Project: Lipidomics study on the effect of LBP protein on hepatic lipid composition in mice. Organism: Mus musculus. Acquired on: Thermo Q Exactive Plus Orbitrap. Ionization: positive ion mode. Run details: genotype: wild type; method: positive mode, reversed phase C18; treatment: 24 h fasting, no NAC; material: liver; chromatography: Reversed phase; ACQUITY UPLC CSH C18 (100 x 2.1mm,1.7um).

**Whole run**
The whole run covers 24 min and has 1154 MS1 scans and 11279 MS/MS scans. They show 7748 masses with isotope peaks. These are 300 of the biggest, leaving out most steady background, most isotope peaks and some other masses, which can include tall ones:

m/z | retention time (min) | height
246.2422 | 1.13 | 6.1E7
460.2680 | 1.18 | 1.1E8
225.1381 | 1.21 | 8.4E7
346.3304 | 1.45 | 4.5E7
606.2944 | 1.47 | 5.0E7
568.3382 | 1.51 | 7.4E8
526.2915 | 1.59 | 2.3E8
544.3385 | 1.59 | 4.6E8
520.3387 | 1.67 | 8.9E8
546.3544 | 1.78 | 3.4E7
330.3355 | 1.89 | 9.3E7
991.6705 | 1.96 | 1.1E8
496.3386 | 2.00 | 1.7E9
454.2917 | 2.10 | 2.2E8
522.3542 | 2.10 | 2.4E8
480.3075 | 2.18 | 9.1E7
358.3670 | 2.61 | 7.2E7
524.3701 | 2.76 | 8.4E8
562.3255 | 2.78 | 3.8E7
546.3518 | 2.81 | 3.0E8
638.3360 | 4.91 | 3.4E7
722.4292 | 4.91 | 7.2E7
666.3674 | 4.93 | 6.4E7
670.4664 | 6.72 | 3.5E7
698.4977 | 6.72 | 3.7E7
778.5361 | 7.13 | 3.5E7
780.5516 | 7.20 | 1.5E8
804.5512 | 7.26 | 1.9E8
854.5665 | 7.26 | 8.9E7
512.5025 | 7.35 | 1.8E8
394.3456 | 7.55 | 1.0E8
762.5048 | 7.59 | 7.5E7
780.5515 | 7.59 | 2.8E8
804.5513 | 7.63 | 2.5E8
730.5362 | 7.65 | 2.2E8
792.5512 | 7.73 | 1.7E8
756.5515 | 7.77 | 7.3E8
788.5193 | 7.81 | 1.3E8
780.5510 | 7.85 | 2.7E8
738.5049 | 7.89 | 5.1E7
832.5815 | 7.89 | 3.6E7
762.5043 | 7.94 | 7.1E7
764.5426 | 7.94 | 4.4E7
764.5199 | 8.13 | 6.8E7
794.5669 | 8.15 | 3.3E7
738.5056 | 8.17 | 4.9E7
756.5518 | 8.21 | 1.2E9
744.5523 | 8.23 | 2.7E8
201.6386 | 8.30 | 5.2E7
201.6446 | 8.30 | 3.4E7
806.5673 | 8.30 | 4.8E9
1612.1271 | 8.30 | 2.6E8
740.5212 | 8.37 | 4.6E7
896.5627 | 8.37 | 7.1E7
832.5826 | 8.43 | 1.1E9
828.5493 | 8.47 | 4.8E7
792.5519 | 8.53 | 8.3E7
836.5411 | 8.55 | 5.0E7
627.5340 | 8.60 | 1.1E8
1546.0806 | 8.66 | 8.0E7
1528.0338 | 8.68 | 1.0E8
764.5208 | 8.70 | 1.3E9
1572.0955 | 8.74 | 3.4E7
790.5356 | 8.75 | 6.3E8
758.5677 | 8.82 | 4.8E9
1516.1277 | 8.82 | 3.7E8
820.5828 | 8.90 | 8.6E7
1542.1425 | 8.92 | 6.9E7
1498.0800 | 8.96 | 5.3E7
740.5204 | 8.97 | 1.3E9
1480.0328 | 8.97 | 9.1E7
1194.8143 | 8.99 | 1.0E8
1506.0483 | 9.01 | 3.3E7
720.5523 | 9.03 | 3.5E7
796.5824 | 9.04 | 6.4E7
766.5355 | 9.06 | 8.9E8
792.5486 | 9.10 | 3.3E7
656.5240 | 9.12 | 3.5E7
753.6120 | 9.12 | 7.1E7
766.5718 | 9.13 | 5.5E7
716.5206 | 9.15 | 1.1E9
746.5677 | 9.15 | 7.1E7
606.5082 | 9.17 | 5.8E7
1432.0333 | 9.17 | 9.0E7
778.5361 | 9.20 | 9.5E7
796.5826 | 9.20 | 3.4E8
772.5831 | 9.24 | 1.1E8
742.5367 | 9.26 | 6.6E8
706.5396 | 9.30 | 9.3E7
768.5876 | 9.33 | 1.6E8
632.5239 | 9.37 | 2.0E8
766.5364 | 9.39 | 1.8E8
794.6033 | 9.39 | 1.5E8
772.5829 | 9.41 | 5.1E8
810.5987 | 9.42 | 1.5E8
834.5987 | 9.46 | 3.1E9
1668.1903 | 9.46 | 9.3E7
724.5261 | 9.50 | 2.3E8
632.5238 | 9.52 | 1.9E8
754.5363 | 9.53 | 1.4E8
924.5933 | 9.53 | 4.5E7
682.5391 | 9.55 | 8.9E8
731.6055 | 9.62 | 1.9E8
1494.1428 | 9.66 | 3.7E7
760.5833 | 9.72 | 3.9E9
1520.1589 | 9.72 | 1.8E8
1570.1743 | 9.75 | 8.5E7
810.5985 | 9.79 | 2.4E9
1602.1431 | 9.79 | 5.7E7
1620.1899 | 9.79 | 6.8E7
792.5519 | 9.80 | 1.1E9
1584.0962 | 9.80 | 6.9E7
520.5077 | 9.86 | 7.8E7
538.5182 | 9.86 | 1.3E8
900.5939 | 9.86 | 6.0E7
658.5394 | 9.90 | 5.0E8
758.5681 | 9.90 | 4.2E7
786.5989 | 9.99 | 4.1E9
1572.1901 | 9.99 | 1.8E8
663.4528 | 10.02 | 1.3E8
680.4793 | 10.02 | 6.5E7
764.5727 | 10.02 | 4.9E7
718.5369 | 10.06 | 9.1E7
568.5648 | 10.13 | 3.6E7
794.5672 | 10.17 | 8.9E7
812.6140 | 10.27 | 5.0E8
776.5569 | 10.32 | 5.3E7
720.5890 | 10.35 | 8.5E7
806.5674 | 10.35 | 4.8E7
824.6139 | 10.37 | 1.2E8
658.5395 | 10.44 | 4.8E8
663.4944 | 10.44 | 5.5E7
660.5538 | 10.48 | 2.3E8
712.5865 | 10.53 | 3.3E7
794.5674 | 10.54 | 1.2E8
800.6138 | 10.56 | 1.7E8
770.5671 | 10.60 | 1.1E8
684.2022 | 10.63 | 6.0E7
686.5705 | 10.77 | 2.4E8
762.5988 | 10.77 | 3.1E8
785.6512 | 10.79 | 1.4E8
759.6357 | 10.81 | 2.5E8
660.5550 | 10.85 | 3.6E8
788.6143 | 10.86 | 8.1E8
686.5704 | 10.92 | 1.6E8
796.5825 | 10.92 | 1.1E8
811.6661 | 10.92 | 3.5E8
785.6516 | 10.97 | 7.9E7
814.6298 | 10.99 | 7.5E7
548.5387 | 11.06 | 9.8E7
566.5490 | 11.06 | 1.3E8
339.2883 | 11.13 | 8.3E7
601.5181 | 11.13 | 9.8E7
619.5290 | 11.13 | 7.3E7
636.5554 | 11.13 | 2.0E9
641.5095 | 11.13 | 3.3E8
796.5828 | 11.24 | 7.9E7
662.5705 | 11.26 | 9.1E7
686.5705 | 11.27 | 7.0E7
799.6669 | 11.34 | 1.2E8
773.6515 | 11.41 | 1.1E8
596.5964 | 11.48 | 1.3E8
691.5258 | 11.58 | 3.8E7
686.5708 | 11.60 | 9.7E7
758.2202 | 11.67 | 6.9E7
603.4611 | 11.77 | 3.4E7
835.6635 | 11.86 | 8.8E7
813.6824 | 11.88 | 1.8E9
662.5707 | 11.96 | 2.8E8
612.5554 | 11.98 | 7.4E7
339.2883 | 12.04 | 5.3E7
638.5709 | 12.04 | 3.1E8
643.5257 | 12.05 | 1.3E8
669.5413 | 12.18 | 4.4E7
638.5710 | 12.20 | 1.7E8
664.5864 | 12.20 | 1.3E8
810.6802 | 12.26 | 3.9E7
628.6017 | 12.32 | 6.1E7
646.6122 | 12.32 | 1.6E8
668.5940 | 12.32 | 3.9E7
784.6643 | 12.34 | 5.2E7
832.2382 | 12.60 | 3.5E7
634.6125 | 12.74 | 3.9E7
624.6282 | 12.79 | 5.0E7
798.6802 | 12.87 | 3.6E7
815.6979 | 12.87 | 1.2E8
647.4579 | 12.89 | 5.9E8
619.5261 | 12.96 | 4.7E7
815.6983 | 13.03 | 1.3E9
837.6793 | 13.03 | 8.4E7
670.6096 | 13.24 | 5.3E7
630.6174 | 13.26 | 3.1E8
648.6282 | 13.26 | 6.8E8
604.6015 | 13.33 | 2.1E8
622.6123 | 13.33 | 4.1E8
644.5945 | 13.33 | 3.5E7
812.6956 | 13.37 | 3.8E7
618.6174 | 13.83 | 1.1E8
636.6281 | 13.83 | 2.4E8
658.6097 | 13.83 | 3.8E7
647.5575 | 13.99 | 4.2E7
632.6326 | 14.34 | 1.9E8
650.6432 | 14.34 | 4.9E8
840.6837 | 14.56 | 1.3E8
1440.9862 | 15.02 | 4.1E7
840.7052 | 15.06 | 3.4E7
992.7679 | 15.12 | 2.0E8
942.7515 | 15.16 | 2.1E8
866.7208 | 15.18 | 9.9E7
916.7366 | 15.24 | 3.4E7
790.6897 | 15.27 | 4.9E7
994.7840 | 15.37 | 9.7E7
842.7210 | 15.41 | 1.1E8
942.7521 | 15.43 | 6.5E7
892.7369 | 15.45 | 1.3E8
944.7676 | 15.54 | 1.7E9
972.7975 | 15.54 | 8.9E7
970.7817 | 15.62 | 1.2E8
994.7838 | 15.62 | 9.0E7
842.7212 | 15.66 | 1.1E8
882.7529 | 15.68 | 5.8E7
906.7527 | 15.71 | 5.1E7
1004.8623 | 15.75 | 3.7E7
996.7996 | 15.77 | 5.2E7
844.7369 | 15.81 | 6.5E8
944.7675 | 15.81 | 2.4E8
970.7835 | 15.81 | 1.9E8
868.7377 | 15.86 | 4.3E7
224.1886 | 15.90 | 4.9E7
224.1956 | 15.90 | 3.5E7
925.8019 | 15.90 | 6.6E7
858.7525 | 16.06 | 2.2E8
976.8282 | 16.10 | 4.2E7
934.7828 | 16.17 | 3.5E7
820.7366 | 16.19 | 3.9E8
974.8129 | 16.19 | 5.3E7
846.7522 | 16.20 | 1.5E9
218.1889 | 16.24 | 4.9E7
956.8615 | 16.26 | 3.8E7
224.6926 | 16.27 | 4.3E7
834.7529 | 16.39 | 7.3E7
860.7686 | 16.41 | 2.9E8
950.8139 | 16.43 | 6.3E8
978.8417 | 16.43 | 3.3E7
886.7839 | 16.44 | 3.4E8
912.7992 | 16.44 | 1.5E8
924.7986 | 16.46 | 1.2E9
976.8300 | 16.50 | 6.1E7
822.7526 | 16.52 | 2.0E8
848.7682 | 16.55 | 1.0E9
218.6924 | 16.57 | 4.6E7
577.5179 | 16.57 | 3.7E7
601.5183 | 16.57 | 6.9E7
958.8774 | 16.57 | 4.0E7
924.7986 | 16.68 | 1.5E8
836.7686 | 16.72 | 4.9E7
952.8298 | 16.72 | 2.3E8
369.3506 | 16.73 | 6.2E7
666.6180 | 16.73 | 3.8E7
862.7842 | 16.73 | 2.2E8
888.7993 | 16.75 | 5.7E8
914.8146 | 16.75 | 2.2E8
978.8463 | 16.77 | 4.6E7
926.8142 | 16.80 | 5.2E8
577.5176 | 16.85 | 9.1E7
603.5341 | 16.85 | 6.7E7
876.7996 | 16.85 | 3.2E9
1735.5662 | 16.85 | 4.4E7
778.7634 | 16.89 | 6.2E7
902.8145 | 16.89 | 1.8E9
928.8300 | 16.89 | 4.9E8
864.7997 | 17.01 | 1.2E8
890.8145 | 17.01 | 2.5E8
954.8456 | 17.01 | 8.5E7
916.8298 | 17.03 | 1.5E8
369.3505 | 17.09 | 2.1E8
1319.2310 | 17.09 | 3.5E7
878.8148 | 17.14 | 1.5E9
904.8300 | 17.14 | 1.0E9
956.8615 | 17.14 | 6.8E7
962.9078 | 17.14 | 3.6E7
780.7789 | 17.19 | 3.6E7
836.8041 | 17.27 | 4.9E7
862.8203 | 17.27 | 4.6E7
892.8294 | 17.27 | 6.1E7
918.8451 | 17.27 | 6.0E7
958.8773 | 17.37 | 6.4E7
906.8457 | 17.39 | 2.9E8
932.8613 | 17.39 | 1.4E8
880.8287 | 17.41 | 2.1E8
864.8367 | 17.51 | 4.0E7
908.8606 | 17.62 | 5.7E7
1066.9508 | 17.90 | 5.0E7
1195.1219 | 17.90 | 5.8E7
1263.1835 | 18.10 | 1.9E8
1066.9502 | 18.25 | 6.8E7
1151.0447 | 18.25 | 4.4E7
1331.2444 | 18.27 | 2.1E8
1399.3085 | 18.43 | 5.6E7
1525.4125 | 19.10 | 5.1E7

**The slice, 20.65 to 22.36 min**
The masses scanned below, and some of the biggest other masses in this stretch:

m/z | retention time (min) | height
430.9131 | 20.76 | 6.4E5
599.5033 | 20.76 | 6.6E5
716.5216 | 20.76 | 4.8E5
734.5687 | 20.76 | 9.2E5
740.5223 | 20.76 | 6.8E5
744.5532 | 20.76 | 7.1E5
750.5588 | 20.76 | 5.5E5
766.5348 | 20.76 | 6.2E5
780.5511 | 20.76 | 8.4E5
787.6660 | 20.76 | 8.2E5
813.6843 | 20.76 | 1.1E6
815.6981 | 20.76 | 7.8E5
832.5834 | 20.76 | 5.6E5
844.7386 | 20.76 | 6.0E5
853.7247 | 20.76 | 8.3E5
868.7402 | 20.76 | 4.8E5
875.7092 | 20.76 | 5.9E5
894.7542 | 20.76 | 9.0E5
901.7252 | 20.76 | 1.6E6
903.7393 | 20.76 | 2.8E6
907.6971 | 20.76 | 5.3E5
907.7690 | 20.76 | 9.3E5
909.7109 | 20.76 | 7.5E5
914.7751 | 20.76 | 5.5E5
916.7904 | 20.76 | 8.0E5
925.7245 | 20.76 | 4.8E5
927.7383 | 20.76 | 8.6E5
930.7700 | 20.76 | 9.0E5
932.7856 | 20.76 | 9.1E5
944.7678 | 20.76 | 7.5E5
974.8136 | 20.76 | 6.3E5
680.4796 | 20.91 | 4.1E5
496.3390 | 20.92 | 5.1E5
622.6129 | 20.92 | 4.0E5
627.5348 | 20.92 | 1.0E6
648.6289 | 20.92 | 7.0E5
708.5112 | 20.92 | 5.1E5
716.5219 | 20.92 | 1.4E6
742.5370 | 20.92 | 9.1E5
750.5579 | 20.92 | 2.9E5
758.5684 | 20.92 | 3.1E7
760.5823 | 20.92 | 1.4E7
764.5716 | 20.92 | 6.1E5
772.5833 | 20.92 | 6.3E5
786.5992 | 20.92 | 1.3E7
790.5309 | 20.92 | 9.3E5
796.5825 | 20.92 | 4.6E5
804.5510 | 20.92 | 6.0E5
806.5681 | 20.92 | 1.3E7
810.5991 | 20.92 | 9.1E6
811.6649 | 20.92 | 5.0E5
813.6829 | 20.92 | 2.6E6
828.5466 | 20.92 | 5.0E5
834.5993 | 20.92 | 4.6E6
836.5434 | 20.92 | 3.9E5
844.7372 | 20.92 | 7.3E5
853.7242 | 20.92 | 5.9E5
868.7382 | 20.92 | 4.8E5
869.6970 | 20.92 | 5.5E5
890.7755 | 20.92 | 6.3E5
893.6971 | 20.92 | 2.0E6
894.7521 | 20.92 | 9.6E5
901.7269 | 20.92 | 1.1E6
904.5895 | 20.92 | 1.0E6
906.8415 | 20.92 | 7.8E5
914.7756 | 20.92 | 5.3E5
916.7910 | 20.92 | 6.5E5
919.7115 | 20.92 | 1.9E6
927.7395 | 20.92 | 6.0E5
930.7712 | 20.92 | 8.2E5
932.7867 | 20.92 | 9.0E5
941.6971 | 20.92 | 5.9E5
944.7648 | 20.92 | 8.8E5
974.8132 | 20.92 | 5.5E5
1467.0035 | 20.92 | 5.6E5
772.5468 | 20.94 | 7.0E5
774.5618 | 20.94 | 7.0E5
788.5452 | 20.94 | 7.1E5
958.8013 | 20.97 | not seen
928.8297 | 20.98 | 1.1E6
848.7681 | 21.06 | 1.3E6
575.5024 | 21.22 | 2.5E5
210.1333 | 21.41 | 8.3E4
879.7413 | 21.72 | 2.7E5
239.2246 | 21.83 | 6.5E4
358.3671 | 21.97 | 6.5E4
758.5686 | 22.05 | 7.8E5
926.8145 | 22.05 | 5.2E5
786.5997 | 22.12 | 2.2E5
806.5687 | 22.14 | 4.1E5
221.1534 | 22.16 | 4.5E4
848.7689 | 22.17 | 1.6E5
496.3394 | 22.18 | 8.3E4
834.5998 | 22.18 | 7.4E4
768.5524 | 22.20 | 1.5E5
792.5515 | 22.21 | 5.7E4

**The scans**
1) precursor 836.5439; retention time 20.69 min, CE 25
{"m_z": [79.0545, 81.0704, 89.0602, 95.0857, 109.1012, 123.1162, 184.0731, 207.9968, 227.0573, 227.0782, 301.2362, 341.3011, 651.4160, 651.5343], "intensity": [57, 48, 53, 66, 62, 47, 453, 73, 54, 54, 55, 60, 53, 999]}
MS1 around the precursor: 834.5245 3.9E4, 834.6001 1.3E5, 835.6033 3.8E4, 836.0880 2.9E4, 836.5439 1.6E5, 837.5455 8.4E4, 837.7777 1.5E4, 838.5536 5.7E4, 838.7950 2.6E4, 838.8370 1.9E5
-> phosphatidylserine; PS 40:6; C46H78NO10P; [M+H]+.
Annotated peaks: 79.0545: C6H7+ | 81.0704: C6H9+ | 95.0857: C7H11+ | 109.1012: C8H13+ | 123.1162: C9H15+

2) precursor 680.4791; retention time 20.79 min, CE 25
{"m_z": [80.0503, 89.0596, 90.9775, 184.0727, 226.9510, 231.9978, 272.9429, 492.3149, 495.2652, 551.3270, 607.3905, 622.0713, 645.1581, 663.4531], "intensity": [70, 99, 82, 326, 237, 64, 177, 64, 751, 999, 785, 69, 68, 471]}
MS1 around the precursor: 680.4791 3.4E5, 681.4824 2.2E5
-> Ion formula C42H67NO4P+; adduct and structure open.
Annotated peaks: 184.0727: C5H15NO4P+ | 495.2652: C30H40O4P+ | 551.3270: C34H48O4P+ | 607.3905: C38H56O4P+ loss of C4H11N | 663.4531: C42H64O4P+ loss of NH3

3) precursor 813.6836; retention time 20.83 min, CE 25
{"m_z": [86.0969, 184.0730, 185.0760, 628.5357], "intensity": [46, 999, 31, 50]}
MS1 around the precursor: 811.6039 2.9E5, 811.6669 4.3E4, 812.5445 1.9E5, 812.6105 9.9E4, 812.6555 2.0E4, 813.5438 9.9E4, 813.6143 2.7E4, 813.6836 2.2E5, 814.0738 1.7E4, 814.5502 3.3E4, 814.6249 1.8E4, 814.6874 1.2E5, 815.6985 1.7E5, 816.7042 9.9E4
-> sphingomyelin; SM 42:2;O2; C47H93N2O6P; [M+H]+.
Annotated peaks: 86.0969: C5H12N+ | 184.0730: C5H15NO4P+

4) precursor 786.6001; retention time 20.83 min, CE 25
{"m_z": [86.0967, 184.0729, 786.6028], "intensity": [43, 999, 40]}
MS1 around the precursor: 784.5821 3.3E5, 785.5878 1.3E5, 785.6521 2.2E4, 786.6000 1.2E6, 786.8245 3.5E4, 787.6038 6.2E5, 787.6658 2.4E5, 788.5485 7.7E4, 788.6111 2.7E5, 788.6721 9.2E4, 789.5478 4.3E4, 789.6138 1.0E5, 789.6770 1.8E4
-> [M+H]+ of PC 36:2, C44H84NO8P (rule-based lipid annotation). Only the total of carbons and double bonds is known.
Annotated peaks: 86.0967: C5H12N+ | 184.0729: C5H15NO4P+ | 786.6028: C44H85NO8P+ precursor

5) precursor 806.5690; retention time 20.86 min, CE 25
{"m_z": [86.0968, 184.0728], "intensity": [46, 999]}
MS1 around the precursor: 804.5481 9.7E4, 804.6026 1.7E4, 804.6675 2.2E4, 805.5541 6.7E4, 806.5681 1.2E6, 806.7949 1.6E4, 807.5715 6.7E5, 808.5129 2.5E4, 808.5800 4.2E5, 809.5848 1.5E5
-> [M+H]+ of PC 38:6, C46H80NO8P.
Annotated peaks: 86.0968: C5H12N+ | 184.0728: C5H15NO4P+

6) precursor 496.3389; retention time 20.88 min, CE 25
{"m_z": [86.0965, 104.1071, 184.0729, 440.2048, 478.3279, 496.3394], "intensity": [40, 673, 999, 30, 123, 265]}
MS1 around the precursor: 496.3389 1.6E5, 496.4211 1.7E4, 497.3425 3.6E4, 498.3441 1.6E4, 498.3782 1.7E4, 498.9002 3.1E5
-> Fragments are those of a lysophosphatidylcholine. Mass fits LPC 16:0, C24H50NO7P, as [M+H]+. The spectrum gives chain length, not branching or attachment site.
Annotated peaks: 86.0965: C5H12N+ | 104.1071: C5H14NO+ | 184.0729: C5H15NO4P+ | 478.3279: C24H49NO6P+ loss of H2O | 496.3394: C24H51NO7P+ precursor

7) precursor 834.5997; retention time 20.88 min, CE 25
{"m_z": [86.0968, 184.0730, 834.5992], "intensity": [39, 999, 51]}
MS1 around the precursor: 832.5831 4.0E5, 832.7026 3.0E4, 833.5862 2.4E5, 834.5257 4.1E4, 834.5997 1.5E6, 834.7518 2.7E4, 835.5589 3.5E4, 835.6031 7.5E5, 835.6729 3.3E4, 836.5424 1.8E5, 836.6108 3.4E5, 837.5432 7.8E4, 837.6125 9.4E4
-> Ion C48H85NO8P+, likely [M+H]+ of C48H84NO8P; structure open. Class: Glycerophospholipids.
Annotated peaks: 184.0730: C5H15NO4P+ | 834.5992: C48H85NO8P+ precursor

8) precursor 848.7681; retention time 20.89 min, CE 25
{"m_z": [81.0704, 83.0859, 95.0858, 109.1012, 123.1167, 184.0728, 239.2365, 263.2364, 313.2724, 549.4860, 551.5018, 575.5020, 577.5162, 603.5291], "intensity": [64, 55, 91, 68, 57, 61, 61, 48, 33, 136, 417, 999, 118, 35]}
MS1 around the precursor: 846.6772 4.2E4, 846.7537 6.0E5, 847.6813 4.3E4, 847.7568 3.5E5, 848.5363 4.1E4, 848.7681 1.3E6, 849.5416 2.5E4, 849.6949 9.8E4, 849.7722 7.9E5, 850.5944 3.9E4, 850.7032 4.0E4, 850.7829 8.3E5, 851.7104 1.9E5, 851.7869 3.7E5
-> [M+NH4]+ of TG 50:2, C53H98O6 (rule-based lipid annotation). Sum composition; the individual chains are not resolved.
Annotated peaks: 81.0704: C6H9+ | 83.0859: C6H11+ | 95.0858: C7H11+ | 109.1012: C8H13+ | 123.1167: C9H15+ | 239.2365: C16H31O+ | 263.2364: C18H31O+ | 549.4860: C35H65O4+ | 551.5018: C35H67O4+ | 575.5020: C37H67O4+

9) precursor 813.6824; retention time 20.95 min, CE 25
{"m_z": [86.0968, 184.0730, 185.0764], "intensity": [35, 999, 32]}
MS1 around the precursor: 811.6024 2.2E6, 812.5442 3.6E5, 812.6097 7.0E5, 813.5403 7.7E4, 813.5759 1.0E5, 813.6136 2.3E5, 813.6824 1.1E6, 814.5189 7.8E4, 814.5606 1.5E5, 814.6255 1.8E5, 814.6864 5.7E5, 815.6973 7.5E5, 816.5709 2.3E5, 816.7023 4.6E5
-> SM 42:2;O2, C47H93N2O6P, [M+H]+; sphingomyelin by its class-specific fragments. Sum composition; the individual chains are not resolved.
Annotated peaks: 184.0730: C5H15NO4P+

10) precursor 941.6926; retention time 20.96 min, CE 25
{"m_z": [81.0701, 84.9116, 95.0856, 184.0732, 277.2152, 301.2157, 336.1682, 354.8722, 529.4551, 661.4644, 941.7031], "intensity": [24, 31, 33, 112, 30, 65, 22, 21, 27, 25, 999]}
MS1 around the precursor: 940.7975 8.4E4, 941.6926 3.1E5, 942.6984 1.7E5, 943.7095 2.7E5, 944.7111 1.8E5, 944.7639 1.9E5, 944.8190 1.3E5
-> Ion formula probably C52H98N2O10P+.
Annotated peaks: 81.0701: C6H9+ | 95.0856: C7H11+ | 184.0732: C5H15NO4P+ | 301.2157: C20H29O2+ | 336.1682: C17H24N2O5+• | 941.7031: C52H98N2O10P+ precursor

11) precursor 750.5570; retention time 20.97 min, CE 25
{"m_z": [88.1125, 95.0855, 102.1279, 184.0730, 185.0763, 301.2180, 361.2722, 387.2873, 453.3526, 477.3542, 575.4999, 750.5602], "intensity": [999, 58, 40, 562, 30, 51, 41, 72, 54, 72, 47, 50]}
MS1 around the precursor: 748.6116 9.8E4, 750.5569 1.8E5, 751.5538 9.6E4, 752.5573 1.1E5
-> Low-mass fragments fit 95.0855 C7H11+, 88.1125 C5H14N+.

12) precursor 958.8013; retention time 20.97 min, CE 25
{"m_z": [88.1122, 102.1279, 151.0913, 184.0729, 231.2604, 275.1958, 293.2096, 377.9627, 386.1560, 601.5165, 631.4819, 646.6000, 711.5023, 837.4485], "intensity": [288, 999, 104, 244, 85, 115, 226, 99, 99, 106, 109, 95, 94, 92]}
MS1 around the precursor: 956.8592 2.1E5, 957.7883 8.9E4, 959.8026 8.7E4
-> Ion formula probably C57H109NNaO8+. Another ion of the same compound would help confirm this.
Annotated peaks: 88.1122: C5H14N+ | 102.1279: C6H16N+ | 293.2096: C16H30NaO3+ | 601.5165: C37H70NaO4+ | 631.4819: C36H66NNaO6+• | 646.6000: C38H80NO6+

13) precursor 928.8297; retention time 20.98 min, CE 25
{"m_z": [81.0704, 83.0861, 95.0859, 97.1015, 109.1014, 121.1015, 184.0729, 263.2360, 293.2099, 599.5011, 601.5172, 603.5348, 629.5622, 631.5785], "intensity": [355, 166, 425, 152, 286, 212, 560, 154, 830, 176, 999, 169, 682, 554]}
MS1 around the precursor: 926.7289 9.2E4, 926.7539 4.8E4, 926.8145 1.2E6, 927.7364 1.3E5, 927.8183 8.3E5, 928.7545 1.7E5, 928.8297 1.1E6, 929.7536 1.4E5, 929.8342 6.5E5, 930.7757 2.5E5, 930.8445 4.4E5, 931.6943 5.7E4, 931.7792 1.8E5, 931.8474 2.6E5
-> Low-mass fragments fit 121.1015 C9H13+, 109.1014 C8H13+, 97.1015 C7H13+, 95.0859 C7H11+, 83.0861 C6H11+, 81.0704 C6H9+.

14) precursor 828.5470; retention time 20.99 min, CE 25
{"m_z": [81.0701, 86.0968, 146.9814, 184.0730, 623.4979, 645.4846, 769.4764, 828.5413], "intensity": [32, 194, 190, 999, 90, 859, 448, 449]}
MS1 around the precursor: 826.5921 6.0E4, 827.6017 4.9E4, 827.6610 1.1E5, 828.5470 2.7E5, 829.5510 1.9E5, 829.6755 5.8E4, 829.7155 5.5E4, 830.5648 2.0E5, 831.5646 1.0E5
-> Ion formula probably C46H80NNaO8P+.
Annotated peaks: 86.0968: C5H12N+ | 146.9814: C2H5NaO4P+ | 769.4764: C43H71NaO8P+ loss of C3H9N

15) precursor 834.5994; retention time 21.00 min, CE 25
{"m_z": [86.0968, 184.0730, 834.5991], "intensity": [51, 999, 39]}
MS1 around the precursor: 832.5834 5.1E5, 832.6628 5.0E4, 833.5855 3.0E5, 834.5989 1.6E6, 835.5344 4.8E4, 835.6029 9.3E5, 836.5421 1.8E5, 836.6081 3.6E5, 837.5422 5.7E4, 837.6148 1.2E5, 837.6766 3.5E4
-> Ion C48H85NO8P+, likely [M+H]+ of C48H84NO8P; structure open.
Annotated peaks: 86.0968: C5H12N+ | 184.0730: C5H15NO4P+ | 834.5991: C48H85NO8P+ precursor

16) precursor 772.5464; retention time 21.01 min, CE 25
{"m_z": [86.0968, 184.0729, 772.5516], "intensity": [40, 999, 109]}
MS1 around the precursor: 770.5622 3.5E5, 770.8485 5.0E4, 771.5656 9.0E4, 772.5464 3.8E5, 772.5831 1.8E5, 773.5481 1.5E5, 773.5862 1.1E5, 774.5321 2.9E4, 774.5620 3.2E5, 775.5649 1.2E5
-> Probably PC 34:3;O, C42H78NO9P, as [M+H]+.
Annotated peaks: 184.0729: C5H15NO4P+ | 772.5516: C42H79NO9P+ precursor

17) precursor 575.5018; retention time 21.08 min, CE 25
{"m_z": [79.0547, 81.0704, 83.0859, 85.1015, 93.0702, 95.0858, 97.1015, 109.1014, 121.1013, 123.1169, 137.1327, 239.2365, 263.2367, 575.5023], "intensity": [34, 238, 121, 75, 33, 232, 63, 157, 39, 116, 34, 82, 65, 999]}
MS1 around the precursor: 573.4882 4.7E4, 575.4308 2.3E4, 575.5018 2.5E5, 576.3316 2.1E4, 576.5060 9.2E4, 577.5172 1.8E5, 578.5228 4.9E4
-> Ion formula probably C37H67O4+. The call may need more than this one scan.
Annotated peaks: 79.0547: C6H7+ | 81.0704: C6H9+ | 83.0859: C6H11+ | 85.1015: C6H13+ | 93.0702: C7H9+ | 95.0858: C7H11+ | 97.1015: C7H13+ | 109.1014: C8H13+ | 121.1013: C9H13+ | 123.1169: C9H15+ | 137.1327: C10H17+ | 239.2365: C16H31O+ | 263.2367: C18H31O+ | 575.5023: C37H67O4+ precursor

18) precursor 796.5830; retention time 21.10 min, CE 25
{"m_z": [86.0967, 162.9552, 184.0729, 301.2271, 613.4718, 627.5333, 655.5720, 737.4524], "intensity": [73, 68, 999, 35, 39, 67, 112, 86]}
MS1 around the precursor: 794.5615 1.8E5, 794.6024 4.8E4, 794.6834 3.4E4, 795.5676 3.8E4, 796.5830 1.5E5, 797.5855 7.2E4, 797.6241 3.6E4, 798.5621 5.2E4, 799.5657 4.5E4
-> Ion formula probably C45H83NO8P+. Class: Glycerophospholipids.
Annotated peaks: 86.0967: C5H12N+ | 184.0729: C5H15NO4P+ | 627.5333: C41H71O4+

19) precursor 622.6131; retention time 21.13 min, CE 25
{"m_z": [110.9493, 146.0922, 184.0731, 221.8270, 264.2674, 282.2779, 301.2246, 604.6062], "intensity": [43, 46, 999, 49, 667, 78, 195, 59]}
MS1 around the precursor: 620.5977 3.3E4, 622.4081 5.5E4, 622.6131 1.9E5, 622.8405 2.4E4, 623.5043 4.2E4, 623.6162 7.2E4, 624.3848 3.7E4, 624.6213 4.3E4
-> Cer 18:1;O2/22:0, C40H79NO3, [M+H]+; ceramide by its class-specific fragments. Double-bond positions are not determined.
Annotated peaks: 604.6062: C40H78NO2+ loss of H2O

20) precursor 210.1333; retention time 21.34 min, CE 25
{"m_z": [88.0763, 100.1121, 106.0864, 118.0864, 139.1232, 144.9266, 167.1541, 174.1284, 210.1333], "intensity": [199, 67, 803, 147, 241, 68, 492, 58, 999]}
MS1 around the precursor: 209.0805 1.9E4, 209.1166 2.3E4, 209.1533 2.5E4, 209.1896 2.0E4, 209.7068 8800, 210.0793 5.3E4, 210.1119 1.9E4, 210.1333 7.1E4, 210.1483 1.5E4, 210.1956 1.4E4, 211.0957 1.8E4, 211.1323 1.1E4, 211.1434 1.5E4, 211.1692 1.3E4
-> Tentatively bis-tris, OCCN(CCO)C(CO)(CO)CO (C8H19NO5, [M+H]+). The spectrum may be mixed.
Possible structures for C8H19NO5 [M+H]+ (probability): bis-tris, OCCN(CCO)C(CO)(CO)CO, p=62% | not listed, p=38%
Annotated peaks: 88.0763: C4H10NO+ | 100.1121: C6H14N+ | 106.0864: C4H12NO2+ | 118.0864: C5H12NO2+ loss of C3H8O3 | 210.1333: C8H20NO5+ precursor

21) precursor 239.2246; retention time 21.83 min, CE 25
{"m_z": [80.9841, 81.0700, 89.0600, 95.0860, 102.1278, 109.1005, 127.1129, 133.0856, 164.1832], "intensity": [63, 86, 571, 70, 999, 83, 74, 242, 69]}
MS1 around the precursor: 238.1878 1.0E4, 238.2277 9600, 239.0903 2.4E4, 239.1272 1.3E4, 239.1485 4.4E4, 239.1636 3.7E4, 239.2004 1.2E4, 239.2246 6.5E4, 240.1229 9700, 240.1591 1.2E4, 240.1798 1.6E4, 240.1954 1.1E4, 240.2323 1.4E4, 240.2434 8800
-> Low-mass fragments fit 102.1278 C6H16N+. The spectrum may be mixed.

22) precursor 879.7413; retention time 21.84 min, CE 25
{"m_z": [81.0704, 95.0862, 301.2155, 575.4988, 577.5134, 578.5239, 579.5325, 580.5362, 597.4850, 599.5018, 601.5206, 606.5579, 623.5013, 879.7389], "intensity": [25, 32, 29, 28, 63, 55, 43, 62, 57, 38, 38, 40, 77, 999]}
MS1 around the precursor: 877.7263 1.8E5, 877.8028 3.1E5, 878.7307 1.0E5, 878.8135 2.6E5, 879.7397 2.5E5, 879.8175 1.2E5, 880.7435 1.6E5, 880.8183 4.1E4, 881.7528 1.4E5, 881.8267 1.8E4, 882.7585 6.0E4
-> Low-mass fragments fit 95.0862 C7H11+, 81.0704 C6H9+.

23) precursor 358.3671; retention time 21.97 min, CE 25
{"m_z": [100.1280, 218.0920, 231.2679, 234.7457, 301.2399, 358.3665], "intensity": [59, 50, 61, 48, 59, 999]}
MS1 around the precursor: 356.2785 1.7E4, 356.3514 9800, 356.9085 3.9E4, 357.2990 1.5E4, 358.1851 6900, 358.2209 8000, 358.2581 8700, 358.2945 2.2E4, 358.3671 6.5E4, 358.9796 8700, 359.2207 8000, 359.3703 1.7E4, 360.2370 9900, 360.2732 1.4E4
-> Ion formula probably C22H48NO2+.

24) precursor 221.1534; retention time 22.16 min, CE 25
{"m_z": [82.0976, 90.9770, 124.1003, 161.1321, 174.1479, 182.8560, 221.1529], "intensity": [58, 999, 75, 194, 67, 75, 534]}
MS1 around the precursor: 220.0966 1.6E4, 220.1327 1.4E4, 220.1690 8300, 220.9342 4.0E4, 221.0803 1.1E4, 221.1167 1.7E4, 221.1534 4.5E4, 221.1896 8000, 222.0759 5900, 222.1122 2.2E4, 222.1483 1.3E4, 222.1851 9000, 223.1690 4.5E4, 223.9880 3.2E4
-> Low-mass fragments fit 161.1321 C12H17+. The spectrum may be mixed.

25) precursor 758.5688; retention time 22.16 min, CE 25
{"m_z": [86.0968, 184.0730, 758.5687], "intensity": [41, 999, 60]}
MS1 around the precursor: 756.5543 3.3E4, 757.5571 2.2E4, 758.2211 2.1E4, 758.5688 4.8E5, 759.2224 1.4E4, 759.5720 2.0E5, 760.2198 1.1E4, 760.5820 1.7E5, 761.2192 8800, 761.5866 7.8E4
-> Fragments are those of a phosphatidylcholine. Mass fits PC 34:2, C42H80NO8P, as [M+H]+. Only the total of carbons and double bonds is known.
Annotated peaks: 86.0968: C5H12N+ | 184.0730: C5H15NO4P+ | 758.5687: C42H81NO8P+ precursor

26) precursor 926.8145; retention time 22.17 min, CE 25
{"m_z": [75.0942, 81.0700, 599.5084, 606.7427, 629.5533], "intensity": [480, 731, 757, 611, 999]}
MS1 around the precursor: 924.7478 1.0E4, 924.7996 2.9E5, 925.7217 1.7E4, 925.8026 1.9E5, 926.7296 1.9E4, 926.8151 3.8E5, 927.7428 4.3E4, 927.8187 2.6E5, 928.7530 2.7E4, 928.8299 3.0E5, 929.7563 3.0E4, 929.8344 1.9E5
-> triacylglycerol; TG 56:5; C59H104O6; [M+NH4]+. Only the total of carbons and double bonds is known.
Annotated peaks: 81.0700: C6H9+ | 629.5533: C41H73O4+

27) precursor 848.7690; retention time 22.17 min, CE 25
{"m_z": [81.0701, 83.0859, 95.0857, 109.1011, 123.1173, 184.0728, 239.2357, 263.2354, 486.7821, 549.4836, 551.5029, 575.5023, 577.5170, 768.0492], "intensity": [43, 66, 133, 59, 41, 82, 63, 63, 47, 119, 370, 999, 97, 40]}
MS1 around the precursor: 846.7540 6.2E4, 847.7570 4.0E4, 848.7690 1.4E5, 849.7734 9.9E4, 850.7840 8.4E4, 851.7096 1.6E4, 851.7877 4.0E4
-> Level 3: TG 50:2 | C53H98O6 | [M+NH4]+. Sum composition; the individual chains are not resolved.
Annotated peaks: 81.0701: C6H9+ | 83.0859: C6H11+ | 95.0857: C7H11+ | 109.1011: C8H13+ | 123.1173: C9H15+ | 551.5029: C35H67O4+ | 575.5023: C37H67O4+

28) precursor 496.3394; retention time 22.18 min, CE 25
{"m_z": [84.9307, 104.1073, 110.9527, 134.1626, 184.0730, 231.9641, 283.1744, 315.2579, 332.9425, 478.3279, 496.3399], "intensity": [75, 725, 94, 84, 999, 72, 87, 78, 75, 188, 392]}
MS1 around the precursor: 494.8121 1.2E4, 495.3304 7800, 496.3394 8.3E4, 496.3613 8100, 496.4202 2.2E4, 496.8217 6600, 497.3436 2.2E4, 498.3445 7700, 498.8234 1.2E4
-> [M+H]+ of LPC 16:0, C24H50NO7P (rule-based lipid annotation).
Annotated peaks: 104.1073: C5H14NO+ | 184.0730: C5H15NO4P+ | 478.3279: C24H49NO6P+ loss of H2O | 496.3399: C24H51NO7P+ precursor

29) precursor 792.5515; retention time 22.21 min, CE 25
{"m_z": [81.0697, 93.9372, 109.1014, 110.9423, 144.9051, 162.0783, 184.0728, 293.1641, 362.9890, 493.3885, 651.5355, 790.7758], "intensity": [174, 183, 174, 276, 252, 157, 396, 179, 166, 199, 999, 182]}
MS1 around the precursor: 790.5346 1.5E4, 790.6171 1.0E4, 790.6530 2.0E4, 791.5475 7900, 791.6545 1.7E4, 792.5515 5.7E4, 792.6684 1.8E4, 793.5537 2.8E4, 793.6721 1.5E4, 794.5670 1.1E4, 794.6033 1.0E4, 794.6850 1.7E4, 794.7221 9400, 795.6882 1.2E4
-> Ion formula probably C45H79NO8P+.
Annotated peaks: 81.0697: C6H9+ | 109.1014: C8H13+ | 184.0728: C5H15NO4P+ | 493.3885: C30H53O5+ | 651.5355: C43H71O4+

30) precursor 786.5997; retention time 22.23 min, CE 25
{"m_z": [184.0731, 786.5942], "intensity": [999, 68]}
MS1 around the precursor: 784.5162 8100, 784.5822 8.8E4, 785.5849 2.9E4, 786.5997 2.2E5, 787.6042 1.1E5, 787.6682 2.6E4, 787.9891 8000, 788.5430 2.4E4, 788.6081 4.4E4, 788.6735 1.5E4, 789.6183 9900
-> [M+H]+ of PC 36:2, C44H84NO8P (rule-based lipid annotation). Only the total of carbons and double bonds is known.
Annotated peaks: 184.0731: C5H15NO4P+ | 786.5942: C44H85NO8P+ precursor

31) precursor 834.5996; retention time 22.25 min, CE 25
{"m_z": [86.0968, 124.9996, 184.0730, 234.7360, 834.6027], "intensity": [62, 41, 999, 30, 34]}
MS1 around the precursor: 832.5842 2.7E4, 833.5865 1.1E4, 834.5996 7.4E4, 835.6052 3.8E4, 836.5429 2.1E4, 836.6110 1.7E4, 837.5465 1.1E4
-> phosphatidylcholine; PC 40:6; C48H84NO8P; [M+H]+.
Annotated peaks: 86.0968: C5H12N+ | 124.9996: C2H6O4P+ | 184.0730: C5H15NO4P+ | 834.6027: C48H85NO8P+ precursor

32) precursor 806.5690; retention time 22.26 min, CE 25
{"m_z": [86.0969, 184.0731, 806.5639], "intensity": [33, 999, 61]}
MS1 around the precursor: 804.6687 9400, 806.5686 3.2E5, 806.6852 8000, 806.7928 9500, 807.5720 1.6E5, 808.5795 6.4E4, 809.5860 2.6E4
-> [M+H]+ of PC 38:6, C46H80NO8P (rule-based lipid annotation). Only the total of carbons and double bonds is known.
Annotated peaks: 184.0731: C5H15NO4P+ | 806.5639: C46H81NO8P+ precursor

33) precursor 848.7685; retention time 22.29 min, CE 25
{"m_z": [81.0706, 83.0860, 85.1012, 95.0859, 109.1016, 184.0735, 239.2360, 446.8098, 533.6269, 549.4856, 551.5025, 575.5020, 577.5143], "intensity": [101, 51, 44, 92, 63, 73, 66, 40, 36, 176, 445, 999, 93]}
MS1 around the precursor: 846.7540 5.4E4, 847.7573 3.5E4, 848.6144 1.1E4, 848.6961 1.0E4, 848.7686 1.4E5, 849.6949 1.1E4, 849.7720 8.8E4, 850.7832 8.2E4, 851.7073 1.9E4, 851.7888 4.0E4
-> triacylglycerol; TG 50:2; C53H98O6; [M+NH4]+. Sum composition; the individual chains are not resolved.
Annotated peaks: 81.0706: C6H9+ | 83.0860: C6H11+ | 85.1012: C6H13+ | 95.0859: C7H11+ | 109.1016: C8H13+ | 551.5025: C35H67O4+ | 575.5020: C37H67O4+

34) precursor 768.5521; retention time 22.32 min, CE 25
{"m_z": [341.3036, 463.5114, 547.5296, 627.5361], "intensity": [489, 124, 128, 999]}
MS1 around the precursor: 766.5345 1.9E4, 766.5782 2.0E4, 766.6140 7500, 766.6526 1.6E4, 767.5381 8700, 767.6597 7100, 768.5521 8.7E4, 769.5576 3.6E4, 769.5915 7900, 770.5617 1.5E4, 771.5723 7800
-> [M+H]+ of PE 38:4, C43H78NO8P.
Annotated peaks: 627.5361: C41H71O4+

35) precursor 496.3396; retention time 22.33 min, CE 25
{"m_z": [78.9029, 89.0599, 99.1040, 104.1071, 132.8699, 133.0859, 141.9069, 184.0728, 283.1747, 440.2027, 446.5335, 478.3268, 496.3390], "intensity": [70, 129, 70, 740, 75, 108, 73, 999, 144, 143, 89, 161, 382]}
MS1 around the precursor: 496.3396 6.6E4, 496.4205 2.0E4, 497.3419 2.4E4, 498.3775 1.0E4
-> LPC 16:0, C24H50NO7P, [M+H]+; lysophosphatidylcholine by its class-specific fragments. Branching and the place of the chain on the backbone are not determined.
Annotated peaks: 104.1071: C5H14NO+ | 184.0728: C5H15NO4P+ | 496.3390: C24H51NO7P+ precursor

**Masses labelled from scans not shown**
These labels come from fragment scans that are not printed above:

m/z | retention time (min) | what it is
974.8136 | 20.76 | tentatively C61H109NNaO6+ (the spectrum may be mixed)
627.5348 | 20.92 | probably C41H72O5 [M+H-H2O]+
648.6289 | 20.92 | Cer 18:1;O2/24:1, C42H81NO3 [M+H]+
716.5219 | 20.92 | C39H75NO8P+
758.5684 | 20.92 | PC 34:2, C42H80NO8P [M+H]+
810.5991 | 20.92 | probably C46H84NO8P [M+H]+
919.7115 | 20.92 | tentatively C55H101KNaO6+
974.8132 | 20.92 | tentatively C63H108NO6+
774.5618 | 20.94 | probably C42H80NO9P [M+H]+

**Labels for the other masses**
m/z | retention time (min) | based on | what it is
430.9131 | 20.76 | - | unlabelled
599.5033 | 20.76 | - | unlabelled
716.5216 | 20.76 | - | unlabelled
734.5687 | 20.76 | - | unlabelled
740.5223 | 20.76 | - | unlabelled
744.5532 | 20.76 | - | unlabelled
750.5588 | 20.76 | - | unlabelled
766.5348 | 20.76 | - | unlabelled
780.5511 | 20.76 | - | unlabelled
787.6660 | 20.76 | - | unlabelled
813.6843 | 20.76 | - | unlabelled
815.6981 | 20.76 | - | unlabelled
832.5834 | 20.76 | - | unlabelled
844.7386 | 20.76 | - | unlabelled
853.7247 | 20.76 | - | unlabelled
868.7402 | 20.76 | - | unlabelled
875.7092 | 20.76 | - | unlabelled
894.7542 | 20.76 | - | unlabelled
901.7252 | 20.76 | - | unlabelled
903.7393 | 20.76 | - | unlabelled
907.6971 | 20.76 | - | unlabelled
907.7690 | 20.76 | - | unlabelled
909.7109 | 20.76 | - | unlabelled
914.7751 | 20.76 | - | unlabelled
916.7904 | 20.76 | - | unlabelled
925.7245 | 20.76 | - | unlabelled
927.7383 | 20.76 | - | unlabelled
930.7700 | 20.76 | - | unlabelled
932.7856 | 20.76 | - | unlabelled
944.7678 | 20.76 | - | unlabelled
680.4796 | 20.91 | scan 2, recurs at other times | C42H67NO4P+ (perhaps background, or a peak's tail)
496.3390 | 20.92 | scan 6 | LPC 16:0, C24H50NO7P [M+H]+
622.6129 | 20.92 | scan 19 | Cer 18:1;O2/22:0, C40H79NO3 [M+H]+
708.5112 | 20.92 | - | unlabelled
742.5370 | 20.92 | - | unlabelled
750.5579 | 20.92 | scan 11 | unlabelled
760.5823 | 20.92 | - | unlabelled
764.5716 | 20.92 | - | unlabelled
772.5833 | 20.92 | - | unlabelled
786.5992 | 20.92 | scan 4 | PC 36:2, C44H84NO8P [M+H]+
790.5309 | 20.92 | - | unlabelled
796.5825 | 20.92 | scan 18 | tentatively C45H83NO8P+
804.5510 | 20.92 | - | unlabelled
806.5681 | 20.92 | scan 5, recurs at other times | PC 38:6, C46H80NO8P [M+H]+ (perhaps background, or a peak's tail)
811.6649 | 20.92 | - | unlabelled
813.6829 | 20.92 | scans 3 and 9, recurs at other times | SM 42:2;O2, C47H93N2O6P [M+H]+ (perhaps background, or a peak's tail)
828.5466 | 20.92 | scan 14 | tentatively C46H80NNaO8P+
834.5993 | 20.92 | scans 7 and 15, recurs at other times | probably C48H84NO8P [M+H]+ (perhaps background, or a peak's tail)
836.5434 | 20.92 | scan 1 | PS 40:6, C46H78NO10P [M+H]+
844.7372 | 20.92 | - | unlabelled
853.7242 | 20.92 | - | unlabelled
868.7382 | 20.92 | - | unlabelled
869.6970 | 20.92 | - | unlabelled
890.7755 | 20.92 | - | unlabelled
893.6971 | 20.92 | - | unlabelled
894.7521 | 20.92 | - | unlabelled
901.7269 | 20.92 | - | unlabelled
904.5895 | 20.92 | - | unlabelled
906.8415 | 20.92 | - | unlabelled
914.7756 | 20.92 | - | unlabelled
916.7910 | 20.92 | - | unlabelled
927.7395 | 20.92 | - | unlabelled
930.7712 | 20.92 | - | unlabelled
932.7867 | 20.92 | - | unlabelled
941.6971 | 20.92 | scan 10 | tentatively C52H98N2O10P+
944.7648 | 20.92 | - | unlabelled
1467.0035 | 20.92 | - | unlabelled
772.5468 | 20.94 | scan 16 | likely PC 34:3;O, C42H78NO9P [M+H]+
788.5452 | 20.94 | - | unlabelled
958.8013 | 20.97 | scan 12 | tentatively C57H109NNaO8+ (not in the survey scan, so doubtful)
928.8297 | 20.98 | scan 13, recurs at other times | unlabelled (perhaps background, or a peak's tail)
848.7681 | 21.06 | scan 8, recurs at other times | TG 50:2, C53H98O6 [M+NH4]+ (perhaps background, or a peak's tail)
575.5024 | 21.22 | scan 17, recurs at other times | tentatively C37H67O4+ (perhaps background, or a peak's tail)
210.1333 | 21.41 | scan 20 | tentatively bis-tris, C8H19NO5 [M+H]+ (the spectrum may be mixed), usually a lab contaminant
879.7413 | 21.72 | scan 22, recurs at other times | unlabelled (perhaps background, or a peak's tail)
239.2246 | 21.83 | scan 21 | unlabelled
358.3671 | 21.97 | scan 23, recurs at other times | tentatively C22H48NO2+ (perhaps background, or a peak's tail)
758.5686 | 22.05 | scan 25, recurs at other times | PC 34:2, C42H80NO8P [M+H]+ (perhaps background, or a peak's tail)
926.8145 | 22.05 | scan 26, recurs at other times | TG 56:5, C59H104O6 [M+NH4]+ (perhaps background, or a peak's tail)
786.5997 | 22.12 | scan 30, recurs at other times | PC 36:2, C44H84NO8P [M+H]+ (perhaps background, or a peak's tail)
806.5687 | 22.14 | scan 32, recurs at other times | PC 38:6, C46H80NO8P [M+H]+ (perhaps background, or a peak's tail)
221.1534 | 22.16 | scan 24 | unlabelled
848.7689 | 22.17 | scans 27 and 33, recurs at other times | TG 50:2, C53H98O6 [M+NH4]+ (perhaps background, or a peak's tail)
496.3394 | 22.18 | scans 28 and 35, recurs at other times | LPC 16:0, C24H50NO7P [M+H]+ (perhaps background, or a peak's tail)
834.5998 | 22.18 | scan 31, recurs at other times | PC 40:6, C48H84NO8P [M+H]+ (perhaps background, or a peak's tail)
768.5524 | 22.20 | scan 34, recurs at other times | PE 38:4, C43H78NO8P [M+H]+ (perhaps background, or a peak's tail)
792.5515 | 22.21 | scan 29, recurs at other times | tentatively C45H79NO8P+ (perhaps background, or a peak's tail)